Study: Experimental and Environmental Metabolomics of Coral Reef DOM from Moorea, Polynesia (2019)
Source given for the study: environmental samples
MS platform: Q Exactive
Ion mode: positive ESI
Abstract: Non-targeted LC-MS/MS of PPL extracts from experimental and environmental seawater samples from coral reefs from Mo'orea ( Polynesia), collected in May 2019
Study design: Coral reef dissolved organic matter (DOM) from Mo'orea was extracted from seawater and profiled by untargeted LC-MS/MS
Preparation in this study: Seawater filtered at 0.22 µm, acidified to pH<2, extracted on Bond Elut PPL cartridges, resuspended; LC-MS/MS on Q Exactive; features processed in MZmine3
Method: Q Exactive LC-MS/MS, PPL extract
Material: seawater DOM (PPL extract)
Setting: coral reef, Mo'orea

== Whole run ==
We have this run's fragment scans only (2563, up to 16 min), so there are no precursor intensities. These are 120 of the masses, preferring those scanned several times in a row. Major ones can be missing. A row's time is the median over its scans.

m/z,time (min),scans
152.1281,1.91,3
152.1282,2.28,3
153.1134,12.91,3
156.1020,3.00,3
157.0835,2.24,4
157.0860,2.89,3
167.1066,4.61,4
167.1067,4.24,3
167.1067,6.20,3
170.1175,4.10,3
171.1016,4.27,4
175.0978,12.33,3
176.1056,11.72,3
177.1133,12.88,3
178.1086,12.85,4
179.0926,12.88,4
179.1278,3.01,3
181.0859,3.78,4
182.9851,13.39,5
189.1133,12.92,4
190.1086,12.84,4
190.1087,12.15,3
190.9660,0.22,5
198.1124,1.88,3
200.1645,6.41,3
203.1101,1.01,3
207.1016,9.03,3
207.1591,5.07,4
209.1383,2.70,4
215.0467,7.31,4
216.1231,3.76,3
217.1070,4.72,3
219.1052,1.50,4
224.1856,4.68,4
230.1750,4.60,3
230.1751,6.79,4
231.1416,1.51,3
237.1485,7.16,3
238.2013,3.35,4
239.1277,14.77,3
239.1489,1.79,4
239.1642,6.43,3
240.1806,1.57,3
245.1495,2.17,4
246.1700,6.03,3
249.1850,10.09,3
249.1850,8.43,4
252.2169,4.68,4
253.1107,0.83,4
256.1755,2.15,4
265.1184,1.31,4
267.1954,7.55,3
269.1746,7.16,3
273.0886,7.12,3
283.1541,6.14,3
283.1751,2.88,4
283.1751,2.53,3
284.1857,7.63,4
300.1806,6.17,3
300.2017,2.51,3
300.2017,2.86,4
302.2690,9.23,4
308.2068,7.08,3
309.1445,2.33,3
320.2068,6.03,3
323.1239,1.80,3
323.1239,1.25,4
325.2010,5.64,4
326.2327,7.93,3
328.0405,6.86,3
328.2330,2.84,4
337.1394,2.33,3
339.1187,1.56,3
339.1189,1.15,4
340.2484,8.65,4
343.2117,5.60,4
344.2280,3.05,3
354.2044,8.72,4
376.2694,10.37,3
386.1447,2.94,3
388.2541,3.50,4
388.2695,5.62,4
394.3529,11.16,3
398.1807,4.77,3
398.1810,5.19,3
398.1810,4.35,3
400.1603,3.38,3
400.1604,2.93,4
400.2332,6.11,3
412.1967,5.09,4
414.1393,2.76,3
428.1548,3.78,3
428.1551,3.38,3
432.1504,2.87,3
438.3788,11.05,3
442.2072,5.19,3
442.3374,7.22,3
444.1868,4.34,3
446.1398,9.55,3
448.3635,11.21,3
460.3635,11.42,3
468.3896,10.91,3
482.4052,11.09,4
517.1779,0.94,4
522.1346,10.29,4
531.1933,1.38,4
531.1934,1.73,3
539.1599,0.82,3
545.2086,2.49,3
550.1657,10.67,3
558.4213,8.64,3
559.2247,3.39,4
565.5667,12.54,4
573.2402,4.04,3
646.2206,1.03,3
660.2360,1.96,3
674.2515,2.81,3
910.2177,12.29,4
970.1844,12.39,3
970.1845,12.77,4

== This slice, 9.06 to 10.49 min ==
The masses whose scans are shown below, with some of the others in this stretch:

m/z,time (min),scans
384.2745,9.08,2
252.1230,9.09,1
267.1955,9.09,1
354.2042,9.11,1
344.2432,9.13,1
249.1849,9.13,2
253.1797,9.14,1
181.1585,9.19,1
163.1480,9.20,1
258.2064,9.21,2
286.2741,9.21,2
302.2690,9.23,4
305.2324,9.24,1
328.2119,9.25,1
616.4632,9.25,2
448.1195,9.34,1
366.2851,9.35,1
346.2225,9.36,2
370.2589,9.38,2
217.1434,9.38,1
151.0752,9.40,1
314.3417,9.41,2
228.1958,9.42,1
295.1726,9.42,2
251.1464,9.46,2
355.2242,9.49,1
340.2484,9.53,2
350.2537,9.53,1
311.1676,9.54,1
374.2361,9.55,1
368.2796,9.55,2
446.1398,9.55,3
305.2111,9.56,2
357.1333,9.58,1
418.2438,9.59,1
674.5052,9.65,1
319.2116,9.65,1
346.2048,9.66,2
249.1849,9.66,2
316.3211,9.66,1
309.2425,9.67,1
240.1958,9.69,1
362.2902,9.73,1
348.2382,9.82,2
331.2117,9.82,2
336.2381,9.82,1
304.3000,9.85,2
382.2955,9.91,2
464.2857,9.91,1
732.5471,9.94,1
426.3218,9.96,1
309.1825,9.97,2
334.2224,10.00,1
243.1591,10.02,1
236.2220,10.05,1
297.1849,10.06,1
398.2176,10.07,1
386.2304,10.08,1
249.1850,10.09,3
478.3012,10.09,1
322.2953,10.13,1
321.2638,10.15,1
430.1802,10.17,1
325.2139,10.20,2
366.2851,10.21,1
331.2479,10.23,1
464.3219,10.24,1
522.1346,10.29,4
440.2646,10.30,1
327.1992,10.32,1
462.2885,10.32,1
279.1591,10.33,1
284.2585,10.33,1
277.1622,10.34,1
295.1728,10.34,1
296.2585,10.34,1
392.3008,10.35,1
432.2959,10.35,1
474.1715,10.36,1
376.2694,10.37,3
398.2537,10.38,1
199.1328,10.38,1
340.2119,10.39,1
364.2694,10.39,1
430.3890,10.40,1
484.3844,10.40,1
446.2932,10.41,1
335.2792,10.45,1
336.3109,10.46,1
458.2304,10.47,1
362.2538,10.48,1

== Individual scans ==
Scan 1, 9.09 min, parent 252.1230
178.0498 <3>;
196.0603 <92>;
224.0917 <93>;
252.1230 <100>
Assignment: Composition C13H18NO4+; not identified further. Likely class: Pyridines and derivatives.
Peak assignments: 196.0603: C9H10NO4+ (loss of C4H8) | 224.0917: C11H14NO4+ (loss of C2H4) | 252.1230: precursor

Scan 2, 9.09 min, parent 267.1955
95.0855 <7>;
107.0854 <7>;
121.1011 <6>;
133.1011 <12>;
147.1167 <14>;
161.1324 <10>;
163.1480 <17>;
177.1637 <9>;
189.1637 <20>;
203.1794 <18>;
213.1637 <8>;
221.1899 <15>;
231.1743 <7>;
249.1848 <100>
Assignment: Ion C16H27O3+, likely [M+H]+ of C16H26O3; structure open.
Peak assignments: 95.0855: C7H11+ (loss of C9H16O3) | 107.0854: C8H11+ (loss of C8H16O3) | 121.1011: C9H13+ (loss of C7H14O3) | 133.1011: C10H13+ (loss of C6H14O3) | 147.1167: C11H15+ (loss of C5H12O3) | 161.1324: C12H17+ (loss of C4H10O3) | 163.1480: C12H19+ (loss of C4H8O3) | 177.1637: C13H21+ (loss of C3H6O3) | 189.1637: C14H21+ (loss of C2H6O3) | 203.1794: C15H23+ (loss of CH2O2 + H2O) | 213.1637: C16H21+ (loss of 3 H2O) | 221.1899: C15H25O+ (loss of CH2O2) | 231.1743: C16H23O+ (loss of 2 H2O) | 249.1848: C16H25O2+ (loss of H2O)

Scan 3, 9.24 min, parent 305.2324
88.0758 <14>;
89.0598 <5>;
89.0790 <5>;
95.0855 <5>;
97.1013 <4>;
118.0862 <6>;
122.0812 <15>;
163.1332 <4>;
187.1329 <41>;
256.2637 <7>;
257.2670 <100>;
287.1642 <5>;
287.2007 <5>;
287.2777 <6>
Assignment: Composition C16H33O5+; not identified further. This scan alone may not settle the call.

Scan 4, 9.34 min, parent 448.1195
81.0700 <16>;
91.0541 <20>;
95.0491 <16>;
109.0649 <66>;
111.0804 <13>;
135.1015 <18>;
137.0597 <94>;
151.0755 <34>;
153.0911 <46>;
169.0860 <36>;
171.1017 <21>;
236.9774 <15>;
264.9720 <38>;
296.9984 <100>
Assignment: Fragments with one fitting formula: 171.1017 C9H15O3+, 169.0860 C9H13O3+, 153.0911 C9H13O2+, 151.0755 C9H11O2+, 137.0597 C8H9O2+, 135.1015 C6H15O3+, 111.0804 C7H11O+, 109.0649 C7H9O+, 95.0491 C6H7O+, 91.0541 C7H7+, 81.0700 C6H9+. Often a marker: 91.0541 (benzyl or tropylium); isomers are possible.

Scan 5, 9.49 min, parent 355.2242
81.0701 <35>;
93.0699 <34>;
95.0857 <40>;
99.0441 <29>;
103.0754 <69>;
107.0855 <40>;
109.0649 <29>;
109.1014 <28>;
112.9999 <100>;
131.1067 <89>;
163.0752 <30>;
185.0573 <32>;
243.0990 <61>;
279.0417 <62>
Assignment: Tentative composition C16H36O6P+. This spectrum alone may not be enough to confirm it.
Structure candidates for C16H35O6P [M+H]+, most likely first: CCCCOCCOP(=O)(OCCCC)OCCOCCCC (in silico): 10% | something else: 90%
Peak assignments: 81.0701: C6H9+ | 93.0699: C7H9+ | 95.0857: C7H11+ | 99.0441: C5H7O2+ | 103.0754: C5H11O2+ | 107.0855: C8H11+ | 109.0649: C7H9O+ | 109.1014: C8H13+ | 112.9999: CH6O4P+ | 131.1067: C7H15O2+ | 163.0752: C10H11O2+ | 185.0573: C5H14O5P+ (loss of C11H22O) | 243.0990: C8H20O6P+ (loss of C8H16)

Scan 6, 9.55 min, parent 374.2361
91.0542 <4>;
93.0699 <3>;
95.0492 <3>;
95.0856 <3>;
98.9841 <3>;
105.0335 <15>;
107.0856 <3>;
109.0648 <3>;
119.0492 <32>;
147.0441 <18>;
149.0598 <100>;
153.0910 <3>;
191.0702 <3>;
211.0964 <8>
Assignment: Formula C19H35NO4S ([M+H]+), rings plus double bonds: 3. No structure assigned.
Peak assignments: 91.0542: C7H7+ | 105.0335: C7H5O+ | 119.0492: C8H7O+ | 147.0441: C9H7O2+ | 149.0598: C9H9O2+ | 211.0964: C11H15O4+

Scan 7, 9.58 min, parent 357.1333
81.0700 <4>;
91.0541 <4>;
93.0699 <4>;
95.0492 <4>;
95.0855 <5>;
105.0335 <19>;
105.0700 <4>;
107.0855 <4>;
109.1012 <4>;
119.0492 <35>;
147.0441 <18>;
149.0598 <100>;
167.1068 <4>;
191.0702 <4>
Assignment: Composition C20H21O6+; not identified further.
Peak assignments: 81.0700: C6H9+ | 95.0492: C6H7O+ | 95.0855: C7H11+ | 105.0335: C7H5O+ | 105.0700: C8H9+ | 107.0855: C8H11+ | 119.0492: C8H7O+ | 147.0441: C9H7O2+ | 149.0598: C9H9O2+

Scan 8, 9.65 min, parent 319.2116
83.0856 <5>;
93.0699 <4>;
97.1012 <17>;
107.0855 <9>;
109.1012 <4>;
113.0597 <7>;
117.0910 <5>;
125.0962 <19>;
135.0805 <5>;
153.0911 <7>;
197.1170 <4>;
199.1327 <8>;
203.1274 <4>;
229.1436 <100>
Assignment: Tentative composition C16H31O6+.
Structure candidates for C16H30O6 [M+H]+, most likely first: 10-[2-(2-ethoxyethoxy)ethoxy]-10-oxodecanoic acid, CCOCCOCCOC(=O)CCCCCCCCC(=O)O: 13% | 2-dodecylbutanediperoxoic acid, CCCCCCCCCCCCC(CC(=O)OO)C(=O)OO: 6% | something else: 81%
Peak assignments: 83.0856: C6H11+ | 93.0699: C7H9+ | 97.1012: C7H13+ | 107.0855: C8H11+ | 109.1012: C8H13+ | 113.0597: C6H9O2+ | 117.0910: C6H13O2+ | 125.0962: C8H13O+ (loss of C8H18O5) | 135.0805: C9H11O+ | 153.0911: C9H13O2+ | 199.1327: C11H19O3+ (loss of C5H12O3) | 203.1274: C10H19O4+ (loss of C6H12O2) | 229.1436: C12H21O4+ (loss of C4H10O2)

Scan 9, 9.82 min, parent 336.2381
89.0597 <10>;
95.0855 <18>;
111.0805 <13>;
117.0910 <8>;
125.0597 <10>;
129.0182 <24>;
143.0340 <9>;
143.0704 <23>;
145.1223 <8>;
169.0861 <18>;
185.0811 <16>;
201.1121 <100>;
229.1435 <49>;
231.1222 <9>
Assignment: Tentative composition C16H34NO6+. Another ion of the same compound would help confirm this. Some main peaks are unassigned, so the spectrum may be mixed.

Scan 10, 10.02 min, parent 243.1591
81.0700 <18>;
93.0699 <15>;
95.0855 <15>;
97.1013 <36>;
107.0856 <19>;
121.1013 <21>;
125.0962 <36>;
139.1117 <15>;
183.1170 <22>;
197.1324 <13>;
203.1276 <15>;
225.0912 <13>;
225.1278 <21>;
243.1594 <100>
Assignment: Tentative composition C13H23O4+.
Peak assignments: 81.0700: C6H9+ (loss of C7H14O4) | 93.0699: C7H9+ (loss of C6H14O4) | 95.0855: C7H11+ (loss of C6H12O4) | 97.1013: C7H13+ (loss of C6H10O4) | 107.0856: C8H11+ (loss of C5H12O4) | 121.1013: C9H13+ (loss of C4H10O4) | 125.0962: C8H13O+ (loss of C5H10O3) | 139.1117: C9H15O+ (loss of C4H8O3) | 203.1276: C10H19O4+ (loss of C3H4) | 243.1594: precursor

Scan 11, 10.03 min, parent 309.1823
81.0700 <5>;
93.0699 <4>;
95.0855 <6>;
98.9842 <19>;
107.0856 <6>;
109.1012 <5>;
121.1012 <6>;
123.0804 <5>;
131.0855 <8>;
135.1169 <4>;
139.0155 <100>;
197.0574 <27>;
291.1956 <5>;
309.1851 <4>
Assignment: Composition C19H26NaO2+; not identified further. Another ion of the same compound would help confirm this.
Peak assignments: 81.0700: C6H9+ | 93.0699: C7H9+ | 95.0855: C7H11+ | 107.0856: C8H11+ | 109.1012: C8H13+ | 121.1012: C9H13+ (loss of C10H13NaO2) | 123.0804: C8H11O+ (loss of C11H15NaO) | 131.0855: C10H11+ (loss of C9H15NaO2) | 135.1169: C10H15+ (loss of C9H11NaO2) | 197.0574: C11H10NaO2+ (loss of C8H16) | 309.1851: precursor

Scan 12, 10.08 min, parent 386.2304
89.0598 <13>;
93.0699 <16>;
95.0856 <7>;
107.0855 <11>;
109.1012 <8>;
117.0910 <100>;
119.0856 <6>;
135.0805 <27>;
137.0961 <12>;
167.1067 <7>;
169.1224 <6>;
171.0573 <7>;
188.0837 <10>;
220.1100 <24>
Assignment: Fragments with one fitting formula: 169.1224 C10H17O2+, 167.1067 C10H15O2+, 137.0961 C9H13O+, 135.0805 C9H11O+, 119.0856 C9H11+, 117.0910 C6H13O2+, 109.1012 C8H13+, 107.0855 C8H11+, 95.0856 C7H11+, 93.0699 C7H9+, 89.0598 C4H9O2+.

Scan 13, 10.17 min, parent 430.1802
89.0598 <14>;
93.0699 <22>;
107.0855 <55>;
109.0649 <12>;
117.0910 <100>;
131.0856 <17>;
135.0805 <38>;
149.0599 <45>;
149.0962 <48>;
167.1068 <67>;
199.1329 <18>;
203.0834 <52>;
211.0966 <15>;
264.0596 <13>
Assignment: Fragments with one fitting formula: 167.1068 C10H15O2+, 149.0962 C10H13O+, 135.0805 C9H11O+, 131.0856 C10H11+, 117.0910 C6H13O2+, 109.0649 C7H9O+, 107.0855 C8H11+, 93.0699 C7H9+, 89.0598 C4H9O2+.

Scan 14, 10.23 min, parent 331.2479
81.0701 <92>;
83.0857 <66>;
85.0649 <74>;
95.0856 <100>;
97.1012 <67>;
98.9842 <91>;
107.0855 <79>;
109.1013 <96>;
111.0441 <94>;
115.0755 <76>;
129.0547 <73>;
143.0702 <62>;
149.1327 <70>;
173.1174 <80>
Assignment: Ion C18H35O5+, likely [M+H]+ of C18H34O5; structure open.
Peak assignments: 81.0701: C6H9+ | 83.0857: C6H11+ | 85.0649: C5H9O+ | 95.0856: C7H11+ | 97.1012: C7H13+ | 107.0855: C8H11+ | 109.1013: C8H13+ | 111.0441: C6H7O2+ | 115.0755: C6H11O2+ | 129.0547: C6H9O3+ | 143.0702: C7H11O3+ (loss of C11H24O2) | 149.1327: C11H17+ | 173.1174: C9H17O3+ (loss of C9H18O2)

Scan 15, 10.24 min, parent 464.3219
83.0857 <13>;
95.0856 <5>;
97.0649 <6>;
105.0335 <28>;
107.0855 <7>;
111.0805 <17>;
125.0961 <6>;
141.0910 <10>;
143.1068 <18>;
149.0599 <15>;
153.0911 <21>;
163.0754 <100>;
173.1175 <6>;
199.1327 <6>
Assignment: Tentative composition C23H46NO8+. Another ion of the same compound would help confirm this.
Peak assignments: 83.0857: C6H11+ | 95.0856: C7H11+ | 97.0649: C6H9O+ | 105.0335: C7H5O+ | 107.0855: C8H11+ | 111.0805: C7H11O+ | 125.0961: C8H13O+ | 141.0910: C8H13O2+ | 143.1068: C8H15O2+ | 149.0599: C9H9O2+ | 153.0911: C9H13O2+ | 163.0754: C10H11O2+ | 173.1175: C9H17O3+ | 199.1327: C11H19O3+

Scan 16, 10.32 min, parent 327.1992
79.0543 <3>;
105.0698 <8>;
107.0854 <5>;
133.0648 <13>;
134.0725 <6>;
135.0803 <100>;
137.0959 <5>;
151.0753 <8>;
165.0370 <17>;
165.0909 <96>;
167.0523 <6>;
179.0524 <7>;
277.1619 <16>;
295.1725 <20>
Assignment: Ion C18H31O3S+, likely [M+H]+ of C18H30O3S; structure open.
Peak assignments: 105.0698: C8H9+ | 107.0854: C8H11+ | 133.0648: C9H9O+ | 135.0803: C9H11O+ (loss of C9H20O2S) | 137.0959: C9H13O+ (loss of C9H18O2S) | 151.0753: C9H11O2+ (loss of C9H20OS) | 165.0370: C9H9OS+ | 165.0909: C10H13O2+ (loss of C8H18OS) | 167.0523: C9H11OS+ (loss of C9H20O2) | 179.0524: C10H11OS+ | 277.1619: C17H25OS+ | 295.1725: C17H27O2S+ (loss of CH4O)

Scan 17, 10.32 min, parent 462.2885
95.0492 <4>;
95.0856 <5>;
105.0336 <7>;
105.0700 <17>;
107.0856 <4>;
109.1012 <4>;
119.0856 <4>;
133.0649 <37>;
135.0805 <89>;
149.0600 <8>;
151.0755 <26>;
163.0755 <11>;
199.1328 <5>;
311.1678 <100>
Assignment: Fragments with one fitting formula: 151.0755 C9H11O2+, 135.0805 C9H11O+, 105.0700 C8H9+.

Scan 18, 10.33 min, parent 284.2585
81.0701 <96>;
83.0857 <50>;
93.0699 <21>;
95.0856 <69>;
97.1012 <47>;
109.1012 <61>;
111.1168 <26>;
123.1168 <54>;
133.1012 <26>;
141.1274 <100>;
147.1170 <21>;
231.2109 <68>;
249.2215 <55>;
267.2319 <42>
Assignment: Composition C17H34NO2+; not identified further.
Peak assignments: 81.0701: C6H9+ | 83.0857: C6H11+ | 93.0699: C7H9+ | 95.0856: C7H11+ (loss of C10H23NO2) | 97.1012: C7H13+ (loss of C10H21NO2) | 109.1012: C8H13+ (loss of C9H21NO2) | 111.1168: C8H15+ (loss of C9H19NO2) | 123.1168: C9H15+ (loss of C8H19NO2) | 133.1012: C10H13+ | 141.1274: C9H17O+ (loss of C8H17NO) | 147.1170: C11H15+ | 231.2109: C17H27+ (loss of 2 H2O + NH3) | 249.2215: C17H29O+ (loss of H2O + NH3) | 267.2319: C17H31O2+ (loss of NH3)

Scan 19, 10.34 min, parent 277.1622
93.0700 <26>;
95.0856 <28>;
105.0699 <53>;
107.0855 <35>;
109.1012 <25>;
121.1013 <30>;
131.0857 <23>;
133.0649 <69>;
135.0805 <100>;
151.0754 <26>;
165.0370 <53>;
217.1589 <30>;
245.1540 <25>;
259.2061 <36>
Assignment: Tentative composition C17H25OS+. This scan alone may not settle the call.
Peak assignments: 93.0700: C7H9+ (loss of C10H16OS) | 95.0856: C7H11+ (loss of C10H14OS) | 105.0699: C8H9+ (loss of C9H16OS) | 107.0855: C8H11+ (loss of C9H14OS) | 109.1012: C8H13+ (loss of C9H12OS) | 121.1013: C9H13+ (loss of C8H12OS) | 131.0857: C10H11+ (loss of C7H14OS) | 133.0649: C9H9O+ (loss of C8H16S) | 135.0805: C9H11O+ (loss of C8H14S) | 165.0370: C9H9OS+ (loss of C8H16) | 217.1589: C15H21O+ (loss of C2H4S)

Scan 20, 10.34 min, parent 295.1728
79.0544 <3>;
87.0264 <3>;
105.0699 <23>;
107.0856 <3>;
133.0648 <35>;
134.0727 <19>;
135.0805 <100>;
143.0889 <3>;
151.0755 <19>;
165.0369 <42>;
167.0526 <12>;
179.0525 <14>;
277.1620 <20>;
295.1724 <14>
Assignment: Tentative composition C17H27O2S+.
Peak assignments: 105.0699: C8H9+ (loss of C9H18O2S) | 133.0648: C9H9O+ (loss of C8H18OS) | 134.0727: C9H10O+• | 135.0805: C9H11O+ (loss of C8H16OS) | 151.0755: C9H11O2+ (loss of C8H16S) | 165.0369: C9H9OS+ (loss of C8H18O) | 167.0526: C9H11OS+ (loss of C8H16O) | 179.0525: C10H11OS+ (loss of C7H16O) | 277.1620: C17H25OS+ (loss of H2O) | 295.1724: precursor

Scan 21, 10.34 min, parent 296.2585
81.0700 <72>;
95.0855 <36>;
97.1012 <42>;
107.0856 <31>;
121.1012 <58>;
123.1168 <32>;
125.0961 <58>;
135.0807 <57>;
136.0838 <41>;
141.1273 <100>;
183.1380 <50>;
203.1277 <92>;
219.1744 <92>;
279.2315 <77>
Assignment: Composition C18H34NO2+; not identified further.
Peak assignments: 81.0700: C6H9+ | 95.0855: C7H11+ | 97.1012: C7H13+ (loss of C11H21NO2) | 107.0856: C8H11+ (loss of C10H23NO2) | 121.1012: C9H13+ (loss of C9H21NO2) | 123.1168: C9H15+ (loss of C9H19NO2) | 125.0961: C8H13O+ (loss of C10H21NO) | 135.0807: C9H11O+ | 141.1273: C9H17O+ (loss of C9H17NO) | 183.1380: C11H19O2+ (loss of C7H15N) | 219.1744: C15H23O+ | 279.2315: C18H31O2+ (loss of NH3)

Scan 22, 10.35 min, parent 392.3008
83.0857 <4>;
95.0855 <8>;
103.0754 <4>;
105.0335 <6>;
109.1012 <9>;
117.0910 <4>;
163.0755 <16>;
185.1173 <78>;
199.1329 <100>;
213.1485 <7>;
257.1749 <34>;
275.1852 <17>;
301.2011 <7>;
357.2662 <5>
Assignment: Tentative composition C20H42NO6+. This scan alone may not settle the call.
Peak assignments: 95.0855: C7H11+ | 105.0335: C7H5O+ | 109.1012: C8H13+ | 117.0910: C6H13O2+ | 163.0755: C10H11O2+ | 185.1173: C10H17O3+ | 199.1329: C11H19O3+ | 213.1485: C12H21O3+ | 275.1852: C14H27O5+ (loss of C6H15NO)

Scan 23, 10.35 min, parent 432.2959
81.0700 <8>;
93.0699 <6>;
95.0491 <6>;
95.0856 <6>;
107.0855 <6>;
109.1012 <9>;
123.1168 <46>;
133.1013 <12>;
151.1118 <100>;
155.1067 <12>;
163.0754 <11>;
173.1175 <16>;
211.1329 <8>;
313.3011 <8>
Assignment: Ion C22H42NO7+, likely [M+NH4]+ of C22H38O7; structure open.
Peak assignments: 81.0700: C6H9+ | 93.0699: C7H9+ | 95.0491: C6H7O+ | 95.0856: C7H11+ | 107.0855: C8H11+ | 109.1012: C8H13+ | 123.1168: C9H15+ | 133.1013: C10H13+ | 151.1118: C10H15O+ | 155.1067: C9H15O2+ | 163.0754: C10H11O2+ | 173.1175: C9H17O3+ | 211.1329: C12H19O3+

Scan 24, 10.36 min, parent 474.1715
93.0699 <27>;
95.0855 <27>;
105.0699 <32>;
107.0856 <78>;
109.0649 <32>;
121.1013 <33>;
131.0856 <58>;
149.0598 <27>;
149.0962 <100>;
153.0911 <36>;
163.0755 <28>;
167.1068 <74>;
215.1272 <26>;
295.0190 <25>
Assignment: Fragments with one fitting formula: 167.1068 C10H15O2+, 153.0911 C9H13O2+, 149.0962 C10H13O+, 131.0856 C10H11+, 121.1013 C9H13+, 109.0649 C7H9O+, 107.0856 C8H11+, 105.0699 C8H9+, 95.0855 C7H11+, 93.0699 C7H9+.

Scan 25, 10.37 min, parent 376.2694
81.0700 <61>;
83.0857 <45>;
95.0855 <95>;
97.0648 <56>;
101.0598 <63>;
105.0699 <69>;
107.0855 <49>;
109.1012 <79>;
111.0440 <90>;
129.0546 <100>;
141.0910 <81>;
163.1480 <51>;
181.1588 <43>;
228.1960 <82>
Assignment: Composition C19H38NO6+; not identified further. Likely class: Fatty Acyls. This scan alone may not settle the call.
Peak assignments: 81.0700: C6H9+ | 83.0857: C6H11+ | 95.0855: C7H11+ | 97.0648: C6H9O+ | 101.0598: C5H9O2+ | 105.0699: C8H9+ | 107.0855: C8H11+ | 109.1012: C8H13+ | 111.0440: C6H7O2+ | 129.0546: C6H9O3+ | 141.0910: C8H13O2+ | 163.1480: C12H19+ | 181.1588: C12H21O+ (loss of C7H17NO5) | 228.1960: C13H26NO2+ (loss of C6H12O4)

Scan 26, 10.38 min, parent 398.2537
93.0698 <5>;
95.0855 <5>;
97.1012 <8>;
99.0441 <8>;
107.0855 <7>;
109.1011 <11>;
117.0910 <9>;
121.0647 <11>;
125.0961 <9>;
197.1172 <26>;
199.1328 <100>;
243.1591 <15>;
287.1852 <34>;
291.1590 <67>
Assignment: Ion C21H36NO6+, likely [M+NH4]+ of C21H32O6; structure open.
Peak assignments: 93.0698: C7H9+ | 95.0855: C7H11+ | 97.1012: C7H13+ | 99.0441: C5H7O2+ | 107.0855: C8H11+ | 109.1011: C8H13+ | 117.0910: C6H13O2+ | 121.0647: C8H9O+ | 125.0961: C8H13O+ | 197.1172: C11H17O3+ | 199.1328: C11H19O3+ (loss of C10H17NO3) | 243.1591: C13H23O4+ (loss of C8H13NO2) | 287.1852: C15H27O5+ (loss of C6H9NO)

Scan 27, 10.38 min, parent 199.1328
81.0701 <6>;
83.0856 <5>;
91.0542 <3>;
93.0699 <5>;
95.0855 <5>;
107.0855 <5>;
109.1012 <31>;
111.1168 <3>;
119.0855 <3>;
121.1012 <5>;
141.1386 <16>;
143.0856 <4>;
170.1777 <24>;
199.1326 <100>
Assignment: Composition C11H19O3+; not identified further.
Peak assignments: 81.0701: C6H9+ (loss of C5H10O3) | 83.0856: C6H11+ (loss of C5H8O3) | 91.0542: C7H7+ | 93.0699: C7H9+ (loss of C4H10O3) | 95.0855: C7H11+ (loss of C4H8O3) | 107.0855: C8H11+ (loss of C3H8O3) | 109.1012: C8H13+ (loss of C3H6O3) | 111.1168: C8H15+ (loss of C3H4O3) | 119.0855: C9H11+ | 121.1012: C9H13+ (loss of C2H6O3) | 199.1326: precursor

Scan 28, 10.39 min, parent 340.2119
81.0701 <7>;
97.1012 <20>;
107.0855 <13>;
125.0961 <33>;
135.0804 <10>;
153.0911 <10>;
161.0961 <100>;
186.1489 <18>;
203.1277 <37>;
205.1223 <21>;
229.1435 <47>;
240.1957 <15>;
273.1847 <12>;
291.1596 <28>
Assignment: Tentative composition C18H30NO5+.
Peak assignments: 81.0701: C6H9+ | 97.1012: C7H13+ | 107.0855: C8H11+ | 125.0961: C8H13O+ | 135.0804: C9H11O+ | 153.0911: C9H13O2+ (loss of C9H17NO3) | 161.0961: C11H13O+ (loss of C7H17NO4) | 186.1489: C10H20NO2+ (loss of C8H10O3) | 203.1277: C10H19O4+ (loss of C8H11NO) | 205.1223: C13H17O2+ (loss of C5H13NO3) | 229.1435: C12H21O4+ (loss of C6H9NO) | 240.1957: C14H26NO2+ (loss of C4H4O3) | 291.1596: C17H23O4+

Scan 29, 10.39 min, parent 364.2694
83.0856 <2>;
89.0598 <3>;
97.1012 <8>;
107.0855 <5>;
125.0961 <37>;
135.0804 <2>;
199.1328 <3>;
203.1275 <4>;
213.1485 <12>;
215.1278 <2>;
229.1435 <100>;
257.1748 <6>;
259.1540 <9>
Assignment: Ion C18H38NO6+, likely [M+NH4]+ of C18H34O6; structure open. Some main peaks are unassigned, so the spectrum may be mixed.

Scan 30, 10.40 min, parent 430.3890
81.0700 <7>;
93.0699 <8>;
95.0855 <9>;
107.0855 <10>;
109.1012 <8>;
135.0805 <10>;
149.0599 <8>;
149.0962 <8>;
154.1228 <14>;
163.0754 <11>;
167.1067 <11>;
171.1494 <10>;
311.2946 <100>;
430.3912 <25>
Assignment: Tentative composition C25H52NO4+.
Peak assignments: 81.0700: C6H9+ | 93.0699: C7H9+ | 95.0855: C7H11+ | 107.0855: C8H11+ | 109.1012: C8H13+ | 135.0805: C9H11O+ | 149.0962: C10H13O+ | 154.1228: C9H16NO+ | 167.1067: C10H15O2+ | 311.2946: C20H39O2+ (loss of C5H13NO2) | 430.3912: precursor

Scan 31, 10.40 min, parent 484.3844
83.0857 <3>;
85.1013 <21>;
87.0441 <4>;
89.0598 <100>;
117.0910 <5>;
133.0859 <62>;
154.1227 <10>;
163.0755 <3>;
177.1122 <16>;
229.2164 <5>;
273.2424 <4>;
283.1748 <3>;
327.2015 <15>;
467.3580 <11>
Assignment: Ion C24H54NO8+, likely [M+NH4]+ of C24H50O8; structure open. Likely class: Organooxygen compounds.
Structure candidates for C24H50O8 [M+NH4]+, most likely first: CCCCCCCCCCOCCOCCOCCOCCOCCOCCOCCO: 50% | something else: 50%
Peak assignments: 85.1013: C6H13+ | 89.0598: C4H9O2+ | 117.0910: C6H13O2+ | 133.0859: C6H13O3+ | 154.1227: C9H16NO+ | 177.1122: C8H17O4+ | 229.2164: C14H29O2+ | 327.2015: C14H31O8+ (loss of C10H23N) | 467.3580: C24H51O8+ (loss of NH3)

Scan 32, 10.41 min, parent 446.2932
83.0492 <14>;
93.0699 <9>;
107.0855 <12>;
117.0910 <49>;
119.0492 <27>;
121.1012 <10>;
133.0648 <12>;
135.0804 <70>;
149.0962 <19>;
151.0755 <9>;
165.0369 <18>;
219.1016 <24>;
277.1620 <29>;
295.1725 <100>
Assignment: Tentative formulas, best first: C23H44NO5S+ 0.30. Fragments with one fitting formula: 151.0755 C9H11O2+, 149.0962 C10H13O+, 135.0804 C9H11O+, 121.1012 C9H13+, 117.0910 C6H13O2+, 107.0855 C8H11+, 93.0699 C7H9+, 83.0492 C5H7O+.

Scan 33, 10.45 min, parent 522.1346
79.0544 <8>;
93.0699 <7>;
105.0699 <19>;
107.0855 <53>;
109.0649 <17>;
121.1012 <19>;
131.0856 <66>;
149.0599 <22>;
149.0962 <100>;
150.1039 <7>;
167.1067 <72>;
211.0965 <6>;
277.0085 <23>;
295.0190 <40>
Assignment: Tentative formulas, best first: C18H30NNaO13P+ 0.21. Fragments with one fitting formula: 167.1067 C10H15O2+, 149.0962 C10H13O+, 131.0856 C10H11+, 121.1012 C9H13+, 109.0649 C7H9O+, 107.0855 C8H11+, 105.0699 C8H9+, 93.0699 C7H9+, 79.0544 C6H7+.

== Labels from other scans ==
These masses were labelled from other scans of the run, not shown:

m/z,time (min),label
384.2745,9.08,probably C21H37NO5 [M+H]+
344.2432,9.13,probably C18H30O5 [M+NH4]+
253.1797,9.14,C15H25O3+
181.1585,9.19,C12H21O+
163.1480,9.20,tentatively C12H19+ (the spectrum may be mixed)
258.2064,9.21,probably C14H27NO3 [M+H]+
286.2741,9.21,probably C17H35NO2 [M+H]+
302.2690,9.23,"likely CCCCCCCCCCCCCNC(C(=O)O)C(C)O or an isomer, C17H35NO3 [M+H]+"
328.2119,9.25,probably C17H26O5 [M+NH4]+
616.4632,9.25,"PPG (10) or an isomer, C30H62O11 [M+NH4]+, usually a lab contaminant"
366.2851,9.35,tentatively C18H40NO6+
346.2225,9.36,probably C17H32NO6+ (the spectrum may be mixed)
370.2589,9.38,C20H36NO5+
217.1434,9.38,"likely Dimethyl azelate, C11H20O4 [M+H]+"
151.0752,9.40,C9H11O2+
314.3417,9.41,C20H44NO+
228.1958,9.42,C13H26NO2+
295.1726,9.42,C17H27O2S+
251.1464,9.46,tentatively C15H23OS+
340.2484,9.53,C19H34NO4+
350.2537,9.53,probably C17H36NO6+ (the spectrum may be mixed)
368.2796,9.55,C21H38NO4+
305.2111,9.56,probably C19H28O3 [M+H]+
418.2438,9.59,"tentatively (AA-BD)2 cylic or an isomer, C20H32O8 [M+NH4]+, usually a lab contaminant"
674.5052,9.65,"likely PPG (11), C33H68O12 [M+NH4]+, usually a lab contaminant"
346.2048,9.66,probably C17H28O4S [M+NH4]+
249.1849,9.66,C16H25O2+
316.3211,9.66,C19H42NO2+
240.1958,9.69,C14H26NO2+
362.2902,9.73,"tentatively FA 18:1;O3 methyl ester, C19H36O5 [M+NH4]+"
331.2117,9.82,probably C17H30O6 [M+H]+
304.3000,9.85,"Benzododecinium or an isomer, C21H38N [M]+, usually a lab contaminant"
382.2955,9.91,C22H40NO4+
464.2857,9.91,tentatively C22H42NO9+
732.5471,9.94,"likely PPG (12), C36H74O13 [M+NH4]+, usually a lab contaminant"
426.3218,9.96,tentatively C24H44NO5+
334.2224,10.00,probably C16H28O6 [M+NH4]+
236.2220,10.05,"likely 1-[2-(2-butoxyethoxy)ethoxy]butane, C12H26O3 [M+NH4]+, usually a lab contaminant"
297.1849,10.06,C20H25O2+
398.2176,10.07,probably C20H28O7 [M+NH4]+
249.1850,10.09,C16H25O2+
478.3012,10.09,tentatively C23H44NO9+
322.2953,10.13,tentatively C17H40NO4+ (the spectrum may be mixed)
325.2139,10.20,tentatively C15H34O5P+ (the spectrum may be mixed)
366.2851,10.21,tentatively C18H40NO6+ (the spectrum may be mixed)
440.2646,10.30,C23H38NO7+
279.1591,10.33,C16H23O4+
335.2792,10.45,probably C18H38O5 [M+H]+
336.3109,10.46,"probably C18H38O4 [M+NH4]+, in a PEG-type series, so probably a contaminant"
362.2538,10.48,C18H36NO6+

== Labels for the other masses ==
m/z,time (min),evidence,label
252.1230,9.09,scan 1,C13H18NO4+
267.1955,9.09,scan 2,probably C16H26O3 [M+H]+
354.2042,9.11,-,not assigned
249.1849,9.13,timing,probably [M+H-H2O]+ of the molecule that gives 267.1955 (C16H26O3)
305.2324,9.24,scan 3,probably C16H33O5+
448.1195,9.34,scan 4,not assigned
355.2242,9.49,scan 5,tentatively C16H36O6P+
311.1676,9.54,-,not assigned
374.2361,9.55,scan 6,probably C19H35NO4S [M+H]+
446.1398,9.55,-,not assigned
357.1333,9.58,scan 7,C20H21O6+
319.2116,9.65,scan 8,tentatively C16H31O6+
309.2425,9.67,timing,probably [M+H-2H2O]+ of the molecule that gives 362.2902 (tentatively FA 18:1;O3 methyl ester)
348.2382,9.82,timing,probably [M+NH4]+ of the molecule that gives 331.2117 (C17H30O6)
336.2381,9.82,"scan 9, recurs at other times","tentatively C16H34NO6+ (the spectrum may be mixed) (perhaps background, or a peak's tail)"
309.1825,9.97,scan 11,probably C19H26NaO2+
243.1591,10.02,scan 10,tentatively C13H23O4+
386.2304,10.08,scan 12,not assigned
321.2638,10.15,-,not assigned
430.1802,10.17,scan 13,not assigned
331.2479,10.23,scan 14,probably C18H34O5 [M+H]+
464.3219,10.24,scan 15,tentatively C23H46NO8+
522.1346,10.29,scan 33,not assigned
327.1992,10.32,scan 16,probably C18H30O3S [M+H]+
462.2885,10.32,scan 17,not assigned
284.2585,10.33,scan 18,C17H34NO2+
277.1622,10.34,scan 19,tentatively C17H25OS+
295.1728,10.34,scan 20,tentatively C17H27O2S+
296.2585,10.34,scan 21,C18H34NO2+
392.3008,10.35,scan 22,tentatively C20H42NO6+
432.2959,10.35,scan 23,probably C22H38O7 [M+NH4]+
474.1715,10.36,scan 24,not assigned
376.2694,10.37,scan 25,probably C19H38NO6+
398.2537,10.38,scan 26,probably C21H32O6 [M+NH4]+
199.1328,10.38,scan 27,C11H19O3+
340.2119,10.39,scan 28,tentatively C18H30NO5+
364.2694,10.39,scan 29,probably C18H34O6 [M+NH4]+ (the spectrum may be mixed)
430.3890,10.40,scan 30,tentatively C25H52NO4+
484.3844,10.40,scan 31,"probably C24H50O8 [M+NH4]+, in a PEG-type series, so probably a contaminant"
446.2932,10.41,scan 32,not assigned
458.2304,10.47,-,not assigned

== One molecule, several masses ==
- At 9.09 min, 2 masses probably come from one molecule, C16H26O3: 267.1955 [M+H]+ and 249.1849 [M+H-H2O]+.
- At 9.73 min, 2 masses probably come from one molecule, tentatively FA 18:1;O3 methyl ester (C19H36O5): 362.2902 [M+NH4]+ and 309.2425 [M+H-2H2O]+.
- At 9.82 min, 2 masses probably come from one molecule, C17H30O6: 331.2117 [M+H]+ and 348.2382 [M+NH4]+.